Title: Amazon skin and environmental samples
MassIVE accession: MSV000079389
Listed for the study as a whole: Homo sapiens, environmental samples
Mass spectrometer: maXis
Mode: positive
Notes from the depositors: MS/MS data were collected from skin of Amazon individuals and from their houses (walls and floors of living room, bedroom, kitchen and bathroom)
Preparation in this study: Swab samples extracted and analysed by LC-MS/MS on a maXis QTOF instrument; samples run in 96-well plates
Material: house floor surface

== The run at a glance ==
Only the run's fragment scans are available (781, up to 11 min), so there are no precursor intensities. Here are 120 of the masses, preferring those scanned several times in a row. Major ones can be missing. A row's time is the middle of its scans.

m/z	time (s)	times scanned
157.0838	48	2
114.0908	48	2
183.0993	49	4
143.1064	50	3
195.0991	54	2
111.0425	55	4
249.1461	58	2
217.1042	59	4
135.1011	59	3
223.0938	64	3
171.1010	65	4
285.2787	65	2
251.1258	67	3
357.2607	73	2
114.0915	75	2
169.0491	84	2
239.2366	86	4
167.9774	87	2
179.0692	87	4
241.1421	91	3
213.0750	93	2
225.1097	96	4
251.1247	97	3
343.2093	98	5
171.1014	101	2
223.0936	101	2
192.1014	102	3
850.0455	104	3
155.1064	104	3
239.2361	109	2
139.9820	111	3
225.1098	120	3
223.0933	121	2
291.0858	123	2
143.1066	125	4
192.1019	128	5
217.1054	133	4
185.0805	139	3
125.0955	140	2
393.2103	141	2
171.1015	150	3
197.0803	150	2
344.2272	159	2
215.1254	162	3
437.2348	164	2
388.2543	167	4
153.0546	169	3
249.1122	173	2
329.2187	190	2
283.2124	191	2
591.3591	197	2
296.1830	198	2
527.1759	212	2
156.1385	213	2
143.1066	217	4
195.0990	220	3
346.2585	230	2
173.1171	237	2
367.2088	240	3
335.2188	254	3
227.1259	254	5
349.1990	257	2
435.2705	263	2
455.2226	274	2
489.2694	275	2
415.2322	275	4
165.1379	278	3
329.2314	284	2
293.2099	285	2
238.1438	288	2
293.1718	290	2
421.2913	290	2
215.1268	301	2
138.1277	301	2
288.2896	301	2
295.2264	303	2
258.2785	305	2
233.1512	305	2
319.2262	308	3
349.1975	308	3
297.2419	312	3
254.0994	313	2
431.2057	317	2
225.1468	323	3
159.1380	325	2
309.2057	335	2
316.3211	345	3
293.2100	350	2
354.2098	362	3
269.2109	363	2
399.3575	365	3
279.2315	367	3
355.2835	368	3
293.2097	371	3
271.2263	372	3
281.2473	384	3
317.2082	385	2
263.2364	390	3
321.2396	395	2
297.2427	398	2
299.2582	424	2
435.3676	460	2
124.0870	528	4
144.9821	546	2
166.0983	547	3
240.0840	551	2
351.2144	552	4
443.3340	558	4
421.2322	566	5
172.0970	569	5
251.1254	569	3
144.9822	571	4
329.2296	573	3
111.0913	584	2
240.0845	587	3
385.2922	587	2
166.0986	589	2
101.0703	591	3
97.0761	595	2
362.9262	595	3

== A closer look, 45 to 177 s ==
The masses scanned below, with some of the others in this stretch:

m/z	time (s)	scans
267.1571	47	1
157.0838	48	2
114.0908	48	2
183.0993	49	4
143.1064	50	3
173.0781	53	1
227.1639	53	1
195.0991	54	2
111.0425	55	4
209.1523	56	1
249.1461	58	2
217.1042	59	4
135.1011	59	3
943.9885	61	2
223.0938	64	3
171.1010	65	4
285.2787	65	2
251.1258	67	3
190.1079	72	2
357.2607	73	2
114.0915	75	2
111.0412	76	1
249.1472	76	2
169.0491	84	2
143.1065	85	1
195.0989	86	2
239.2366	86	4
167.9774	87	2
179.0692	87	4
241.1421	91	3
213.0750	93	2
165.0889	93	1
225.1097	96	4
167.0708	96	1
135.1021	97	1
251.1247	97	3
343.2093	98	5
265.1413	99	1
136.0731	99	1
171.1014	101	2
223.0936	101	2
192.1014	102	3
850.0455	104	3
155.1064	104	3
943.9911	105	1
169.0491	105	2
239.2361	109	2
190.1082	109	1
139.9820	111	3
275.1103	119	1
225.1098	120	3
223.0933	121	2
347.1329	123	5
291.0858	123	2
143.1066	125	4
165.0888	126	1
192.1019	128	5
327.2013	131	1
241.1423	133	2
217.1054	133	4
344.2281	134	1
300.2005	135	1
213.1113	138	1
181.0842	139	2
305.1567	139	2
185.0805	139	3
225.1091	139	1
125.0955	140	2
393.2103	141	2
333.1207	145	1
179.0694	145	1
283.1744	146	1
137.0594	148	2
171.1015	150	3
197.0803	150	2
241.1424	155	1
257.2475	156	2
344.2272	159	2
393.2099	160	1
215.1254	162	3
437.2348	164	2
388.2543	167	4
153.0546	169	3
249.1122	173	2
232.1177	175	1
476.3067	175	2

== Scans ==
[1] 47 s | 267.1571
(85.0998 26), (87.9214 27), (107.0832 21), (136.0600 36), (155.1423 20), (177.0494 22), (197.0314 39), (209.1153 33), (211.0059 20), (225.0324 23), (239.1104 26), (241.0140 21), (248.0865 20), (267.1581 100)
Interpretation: Best ion formula, uncertain: C13H24NaO4+. This spectrum alone may not be enough to confirm it. Some main peaks are unassigned, so the spectrum may be mixed.

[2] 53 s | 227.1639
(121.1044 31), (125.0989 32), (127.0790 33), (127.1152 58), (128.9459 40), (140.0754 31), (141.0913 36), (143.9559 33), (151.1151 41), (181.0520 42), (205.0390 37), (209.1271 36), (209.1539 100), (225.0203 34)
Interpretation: Best ion formula, uncertain: C13H23O3+. Some main peaks are unassigned, so the spectrum may be mixed.

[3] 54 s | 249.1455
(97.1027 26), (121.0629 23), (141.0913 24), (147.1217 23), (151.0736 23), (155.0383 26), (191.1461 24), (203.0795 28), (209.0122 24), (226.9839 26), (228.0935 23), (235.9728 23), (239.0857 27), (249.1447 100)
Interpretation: Best ion formula, uncertain: C13H22NaO3+. Another ion of the same compound would help confirm this. Some main peaks are unassigned, so the spectrum may be mixed.

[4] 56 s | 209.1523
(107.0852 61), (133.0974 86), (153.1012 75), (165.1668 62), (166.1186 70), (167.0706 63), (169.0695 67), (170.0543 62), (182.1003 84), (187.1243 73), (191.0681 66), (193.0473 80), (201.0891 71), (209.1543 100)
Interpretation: Best ion formula, uncertain: C13H21O2+. This scan alone may not settle the call. Some main peaks are unassigned, so the spectrum may be mixed.

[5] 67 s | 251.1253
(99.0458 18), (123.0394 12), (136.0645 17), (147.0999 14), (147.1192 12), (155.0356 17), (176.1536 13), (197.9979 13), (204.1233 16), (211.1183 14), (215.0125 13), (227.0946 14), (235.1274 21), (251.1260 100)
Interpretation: Best ion formula, uncertain: C12H20NaO4+. This scan alone may not settle the call. Some main peaks are unassigned, so the spectrum may be mixed.

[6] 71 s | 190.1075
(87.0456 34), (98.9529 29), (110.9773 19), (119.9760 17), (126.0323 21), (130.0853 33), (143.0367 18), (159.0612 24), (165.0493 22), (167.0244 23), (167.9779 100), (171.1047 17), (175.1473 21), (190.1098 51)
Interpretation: Losses from the precursor: C2H4O2 to 130.0853. No formula scored well. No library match.

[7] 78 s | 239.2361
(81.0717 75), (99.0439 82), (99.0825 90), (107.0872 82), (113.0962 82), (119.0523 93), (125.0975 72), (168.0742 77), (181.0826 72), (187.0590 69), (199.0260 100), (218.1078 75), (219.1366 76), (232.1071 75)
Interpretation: Best ion formula, uncertain: C16H31O+. This scan alone may not settle the call. Some main peaks are unassigned, so the spectrum may be mixed.

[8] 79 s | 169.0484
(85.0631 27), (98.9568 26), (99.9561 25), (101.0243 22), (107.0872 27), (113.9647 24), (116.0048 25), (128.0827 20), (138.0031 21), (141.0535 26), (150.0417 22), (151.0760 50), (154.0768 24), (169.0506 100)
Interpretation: Losses from the precursor: CO to 141.0535. Low-mass fragments fit 101.0243 C4H5O3+. No formula scored well. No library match.

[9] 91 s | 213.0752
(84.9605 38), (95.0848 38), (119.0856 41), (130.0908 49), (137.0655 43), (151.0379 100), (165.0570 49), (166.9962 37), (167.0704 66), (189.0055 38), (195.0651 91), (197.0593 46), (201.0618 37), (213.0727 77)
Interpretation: Losses from the precursor: H2O to 195.0651, CH2O2 to 167.0704. Low-mass fragments fit 95.0848 C7H11+. No formula scored well. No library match.

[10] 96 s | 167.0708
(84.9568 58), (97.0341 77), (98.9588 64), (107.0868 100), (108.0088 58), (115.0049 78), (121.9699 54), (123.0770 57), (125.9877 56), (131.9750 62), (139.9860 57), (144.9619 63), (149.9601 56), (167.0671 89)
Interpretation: No formula scored well. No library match.

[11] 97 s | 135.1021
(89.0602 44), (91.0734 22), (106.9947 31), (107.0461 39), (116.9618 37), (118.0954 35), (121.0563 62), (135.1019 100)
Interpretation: Best ion formula, uncertain: C6H15O3+.

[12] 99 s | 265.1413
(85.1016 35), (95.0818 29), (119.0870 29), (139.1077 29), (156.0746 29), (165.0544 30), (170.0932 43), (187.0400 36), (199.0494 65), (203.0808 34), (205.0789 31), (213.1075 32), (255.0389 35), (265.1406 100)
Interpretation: Low-mass fragments fit 85.1016 C6H13+. No formula scored well. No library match.

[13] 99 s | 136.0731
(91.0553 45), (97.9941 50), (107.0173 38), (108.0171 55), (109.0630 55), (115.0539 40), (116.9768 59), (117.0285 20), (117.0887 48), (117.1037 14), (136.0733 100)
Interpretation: Best ion formula, uncertain: C6H11NNaO+. This scan alone may not settle the call.

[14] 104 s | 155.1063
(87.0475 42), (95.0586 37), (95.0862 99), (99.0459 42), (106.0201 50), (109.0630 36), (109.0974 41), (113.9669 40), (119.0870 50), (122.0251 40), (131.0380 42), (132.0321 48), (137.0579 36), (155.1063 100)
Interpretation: Composition C9H15O2+; not identified further. Some main peaks are unassigned, so the spectrum may be mixed.

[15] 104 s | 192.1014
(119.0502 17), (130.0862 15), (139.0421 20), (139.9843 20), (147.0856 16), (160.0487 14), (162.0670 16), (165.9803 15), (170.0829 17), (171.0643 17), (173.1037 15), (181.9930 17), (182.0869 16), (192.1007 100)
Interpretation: Best ion formula, uncertain: C11H14NO2+. This scan alone may not settle the call. Some main peaks are unassigned, so the spectrum may be mixed.

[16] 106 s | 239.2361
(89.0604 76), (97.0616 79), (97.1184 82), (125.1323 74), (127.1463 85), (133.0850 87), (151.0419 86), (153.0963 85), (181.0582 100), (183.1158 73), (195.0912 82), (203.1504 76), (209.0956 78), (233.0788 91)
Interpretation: Best ion formula, uncertain: C16H31O+. This scan alone may not settle the call. Some main peaks are unassigned, so the spectrum may be mixed.

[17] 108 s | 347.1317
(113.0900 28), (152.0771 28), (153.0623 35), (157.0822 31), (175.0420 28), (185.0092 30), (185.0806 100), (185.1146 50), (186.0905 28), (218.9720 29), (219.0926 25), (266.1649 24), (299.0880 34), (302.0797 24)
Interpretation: Best ion formula, uncertain: C15H23O9+. This scan alone may not settle the call. Some main peaks are unassigned, so the spectrum may be mixed.

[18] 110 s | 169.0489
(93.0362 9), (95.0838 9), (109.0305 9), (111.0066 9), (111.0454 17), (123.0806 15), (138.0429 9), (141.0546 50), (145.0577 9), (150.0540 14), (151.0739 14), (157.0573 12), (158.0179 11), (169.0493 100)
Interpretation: Best ion formula, uncertain: C8H9O4+. This scan alone may not settle the call.

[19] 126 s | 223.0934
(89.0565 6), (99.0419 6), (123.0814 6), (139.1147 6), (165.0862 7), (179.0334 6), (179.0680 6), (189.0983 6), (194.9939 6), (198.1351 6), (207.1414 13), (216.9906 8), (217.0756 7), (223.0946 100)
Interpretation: Best ion formula, uncertain: C10H16NaO4+. This scan alone may not settle the call.

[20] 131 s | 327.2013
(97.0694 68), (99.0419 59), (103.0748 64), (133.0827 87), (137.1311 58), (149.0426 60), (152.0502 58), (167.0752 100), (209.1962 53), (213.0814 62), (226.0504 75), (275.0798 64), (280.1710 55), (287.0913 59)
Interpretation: Best ion formula, uncertain: C14H31O8+. Some main peaks are unassigned, so the spectrum may be mixed.

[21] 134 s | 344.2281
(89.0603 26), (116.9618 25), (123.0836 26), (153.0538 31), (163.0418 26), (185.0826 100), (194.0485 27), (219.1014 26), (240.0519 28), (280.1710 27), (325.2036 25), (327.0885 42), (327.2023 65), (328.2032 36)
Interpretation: Losses from the precursor: NH3 to 327.2023. Low-mass fragments fit 89.0603 C4H9O2+. No formula scored well. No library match.

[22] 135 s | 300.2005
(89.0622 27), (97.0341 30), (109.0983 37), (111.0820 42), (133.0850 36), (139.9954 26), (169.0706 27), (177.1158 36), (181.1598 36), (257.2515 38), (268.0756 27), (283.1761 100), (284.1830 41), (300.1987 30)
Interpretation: No formula scored well. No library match.

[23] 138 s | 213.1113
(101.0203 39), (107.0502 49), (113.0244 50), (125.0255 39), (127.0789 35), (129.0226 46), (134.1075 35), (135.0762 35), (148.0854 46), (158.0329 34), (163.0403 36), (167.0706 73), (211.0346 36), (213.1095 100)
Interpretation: Low-mass fragments fit 113.0244 C5H5O3+, 107.0502 C7H7O+. No formula scored well. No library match.

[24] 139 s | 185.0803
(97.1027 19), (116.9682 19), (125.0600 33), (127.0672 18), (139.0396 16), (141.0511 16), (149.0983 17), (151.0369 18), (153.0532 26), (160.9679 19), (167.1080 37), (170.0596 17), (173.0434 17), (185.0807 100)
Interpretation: Best ion formula, uncertain: C9H13O4+.

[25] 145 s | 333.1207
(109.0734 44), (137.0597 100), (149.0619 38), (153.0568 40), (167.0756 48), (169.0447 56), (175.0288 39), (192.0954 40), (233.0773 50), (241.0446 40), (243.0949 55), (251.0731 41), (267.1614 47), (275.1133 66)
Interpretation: Losses from the precursor: C6H12O6 to 153.0568. No formula scored well. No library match.

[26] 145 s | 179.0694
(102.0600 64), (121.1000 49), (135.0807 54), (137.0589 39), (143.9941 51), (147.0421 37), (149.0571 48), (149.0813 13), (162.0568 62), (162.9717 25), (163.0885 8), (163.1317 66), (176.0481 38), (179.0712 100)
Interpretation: Losses from the precursor: CH4O to 147.0421, C2H2O to 137.0589. Low-mass fragments fit 135.0807 C9H11O+. No formula scored well. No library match.

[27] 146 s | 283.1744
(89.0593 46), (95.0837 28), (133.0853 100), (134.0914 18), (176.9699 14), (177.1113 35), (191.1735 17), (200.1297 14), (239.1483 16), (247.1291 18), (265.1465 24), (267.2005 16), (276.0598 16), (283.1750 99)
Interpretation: Composition C12H27O7+; not identified further. This scan alone may not settle the call.

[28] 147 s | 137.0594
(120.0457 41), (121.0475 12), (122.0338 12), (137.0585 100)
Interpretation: Best ion formula, uncertain: C8H9O2+. This scan alone may not settle the call.

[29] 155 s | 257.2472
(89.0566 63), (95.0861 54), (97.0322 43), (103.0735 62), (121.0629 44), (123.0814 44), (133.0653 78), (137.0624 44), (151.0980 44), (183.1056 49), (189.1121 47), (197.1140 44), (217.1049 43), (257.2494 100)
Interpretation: Best ion formula, uncertain: C16H33O2+. Some main peaks are unassigned, so the spectrum may be mixed.

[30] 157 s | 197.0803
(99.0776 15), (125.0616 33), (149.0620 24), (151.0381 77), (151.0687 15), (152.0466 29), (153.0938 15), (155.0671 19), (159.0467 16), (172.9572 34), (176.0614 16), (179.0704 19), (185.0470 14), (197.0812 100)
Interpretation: Best ion formula, uncertain: C10H13O4+. Some main peaks are unassigned, so the spectrum may be mixed.

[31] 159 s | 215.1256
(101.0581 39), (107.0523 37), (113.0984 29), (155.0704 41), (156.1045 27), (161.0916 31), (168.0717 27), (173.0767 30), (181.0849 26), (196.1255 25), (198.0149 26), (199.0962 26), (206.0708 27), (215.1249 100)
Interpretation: Low-mass fragments fit 161.0916 C6H13N2O3+. No formula scored well. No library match.

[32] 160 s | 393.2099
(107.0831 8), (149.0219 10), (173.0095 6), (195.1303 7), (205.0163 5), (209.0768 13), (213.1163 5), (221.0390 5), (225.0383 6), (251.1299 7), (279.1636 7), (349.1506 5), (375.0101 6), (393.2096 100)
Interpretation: Composition C16H34NaO9+; not identified further. Another ion of the same compound would help confirm this.

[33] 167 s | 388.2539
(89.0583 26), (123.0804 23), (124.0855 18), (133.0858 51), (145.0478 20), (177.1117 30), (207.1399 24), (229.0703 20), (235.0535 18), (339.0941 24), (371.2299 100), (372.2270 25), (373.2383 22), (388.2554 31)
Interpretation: Composition C16H38NO9+; not identified further. This scan alone may not settle the call. Some main peaks are unassigned, so the spectrum may be mixed.

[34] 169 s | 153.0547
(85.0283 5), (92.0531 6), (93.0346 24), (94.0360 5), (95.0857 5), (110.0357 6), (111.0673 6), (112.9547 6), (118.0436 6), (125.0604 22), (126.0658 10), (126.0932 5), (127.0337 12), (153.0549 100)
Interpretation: Composition C8H9O3+; not identified further.

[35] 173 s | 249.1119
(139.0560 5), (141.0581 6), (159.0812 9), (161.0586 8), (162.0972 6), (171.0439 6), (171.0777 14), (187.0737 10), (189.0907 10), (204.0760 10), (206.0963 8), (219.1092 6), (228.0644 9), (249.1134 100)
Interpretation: Best ion formula, uncertain: C14H17O4+. This scan alone may not settle the call.

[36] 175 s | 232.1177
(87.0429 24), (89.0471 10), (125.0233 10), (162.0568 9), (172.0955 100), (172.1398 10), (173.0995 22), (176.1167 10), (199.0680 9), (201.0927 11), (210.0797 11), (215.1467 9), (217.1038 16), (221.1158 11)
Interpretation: Best ion formula, uncertain: C10H18NO5+.

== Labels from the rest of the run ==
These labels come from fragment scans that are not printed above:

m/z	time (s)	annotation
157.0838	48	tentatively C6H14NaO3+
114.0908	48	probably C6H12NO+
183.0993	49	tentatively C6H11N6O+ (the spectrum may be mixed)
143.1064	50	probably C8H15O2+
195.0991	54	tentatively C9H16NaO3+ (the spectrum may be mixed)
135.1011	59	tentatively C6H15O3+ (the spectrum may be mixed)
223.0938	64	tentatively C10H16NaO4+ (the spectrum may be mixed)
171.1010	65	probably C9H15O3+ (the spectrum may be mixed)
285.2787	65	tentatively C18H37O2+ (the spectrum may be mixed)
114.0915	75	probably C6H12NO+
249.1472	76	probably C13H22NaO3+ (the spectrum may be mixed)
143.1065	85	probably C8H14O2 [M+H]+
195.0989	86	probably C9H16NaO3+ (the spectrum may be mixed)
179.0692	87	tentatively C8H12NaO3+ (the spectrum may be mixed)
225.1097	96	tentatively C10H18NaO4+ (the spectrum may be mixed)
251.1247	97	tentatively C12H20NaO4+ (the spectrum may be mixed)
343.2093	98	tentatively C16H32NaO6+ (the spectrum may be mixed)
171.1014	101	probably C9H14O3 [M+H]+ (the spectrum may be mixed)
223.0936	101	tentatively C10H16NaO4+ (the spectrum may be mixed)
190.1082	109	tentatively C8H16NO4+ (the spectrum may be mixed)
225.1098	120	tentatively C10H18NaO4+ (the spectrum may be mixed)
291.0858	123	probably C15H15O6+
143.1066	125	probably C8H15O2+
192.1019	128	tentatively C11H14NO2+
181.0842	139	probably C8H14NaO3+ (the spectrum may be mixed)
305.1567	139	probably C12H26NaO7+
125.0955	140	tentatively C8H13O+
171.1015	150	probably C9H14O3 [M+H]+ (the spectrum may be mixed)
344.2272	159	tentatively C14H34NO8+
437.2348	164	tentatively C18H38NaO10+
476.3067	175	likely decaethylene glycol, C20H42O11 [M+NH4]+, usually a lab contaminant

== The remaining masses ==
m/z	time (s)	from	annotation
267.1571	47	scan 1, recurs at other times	tentatively C13H24NaO4+ (the spectrum may be mixed) (perhaps background, or a peak's tail)
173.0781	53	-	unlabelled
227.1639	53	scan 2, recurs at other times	tentatively C13H23O3+ (the spectrum may be mixed) (perhaps background, or a peak's tail)
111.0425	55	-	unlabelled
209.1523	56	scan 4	tentatively C13H21O2+ (the spectrum may be mixed)
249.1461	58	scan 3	tentatively C13H22NaO3+ (the spectrum may be mixed)
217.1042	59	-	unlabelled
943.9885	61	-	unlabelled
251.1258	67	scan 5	tentatively C12H20NaO4+ (the spectrum may be mixed)
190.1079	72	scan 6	unlabelled
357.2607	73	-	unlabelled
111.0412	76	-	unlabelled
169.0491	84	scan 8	unlabelled
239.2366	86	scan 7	tentatively C16H31O+ (the spectrum may be mixed)
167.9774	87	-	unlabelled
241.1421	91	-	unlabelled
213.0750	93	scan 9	unlabelled
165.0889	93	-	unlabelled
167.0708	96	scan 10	unlabelled
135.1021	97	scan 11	tentatively C6H15O3+
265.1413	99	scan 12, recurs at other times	unlabelled (perhaps background, or a peak's tail)
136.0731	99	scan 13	tentatively C6H11NNaO+
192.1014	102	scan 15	tentatively C11H14NO2+ (the spectrum may be mixed)
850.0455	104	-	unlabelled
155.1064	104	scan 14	probably C9H15O2+ (the spectrum may be mixed)
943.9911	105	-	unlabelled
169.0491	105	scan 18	tentatively C8H9O4+
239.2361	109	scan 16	tentatively C16H31O+ (the spectrum may be mixed)
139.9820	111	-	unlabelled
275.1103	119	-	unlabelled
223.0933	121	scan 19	tentatively C10H16NaO4+
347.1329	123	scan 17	tentatively C15H23O9+ (the spectrum may be mixed)
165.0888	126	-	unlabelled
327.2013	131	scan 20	tentatively C14H31O8+ (the spectrum may be mixed)
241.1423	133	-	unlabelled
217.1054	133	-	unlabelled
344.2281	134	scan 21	unlabelled
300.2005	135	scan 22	unlabelled
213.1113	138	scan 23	unlabelled
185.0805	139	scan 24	tentatively C9H13O4+
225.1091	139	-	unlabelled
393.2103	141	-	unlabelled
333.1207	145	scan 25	unlabelled
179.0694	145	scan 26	unlabelled
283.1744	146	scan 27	probably C12H27O7+
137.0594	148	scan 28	tentatively C8H9O2+
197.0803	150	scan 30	tentatively C10H13O4+ (the spectrum may be mixed)
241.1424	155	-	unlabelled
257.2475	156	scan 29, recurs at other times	tentatively C16H33O2+ (the spectrum may be mixed) (perhaps background, or a peak's tail)
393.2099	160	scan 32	probably C16H34NaO9+
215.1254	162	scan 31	unlabelled
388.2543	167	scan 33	probably C16H38NO9+ (the spectrum may be mixed)
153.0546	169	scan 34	probably C8H9O3+
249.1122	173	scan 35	tentatively C14H17O4+
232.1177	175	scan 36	tentatively C10H18NO5+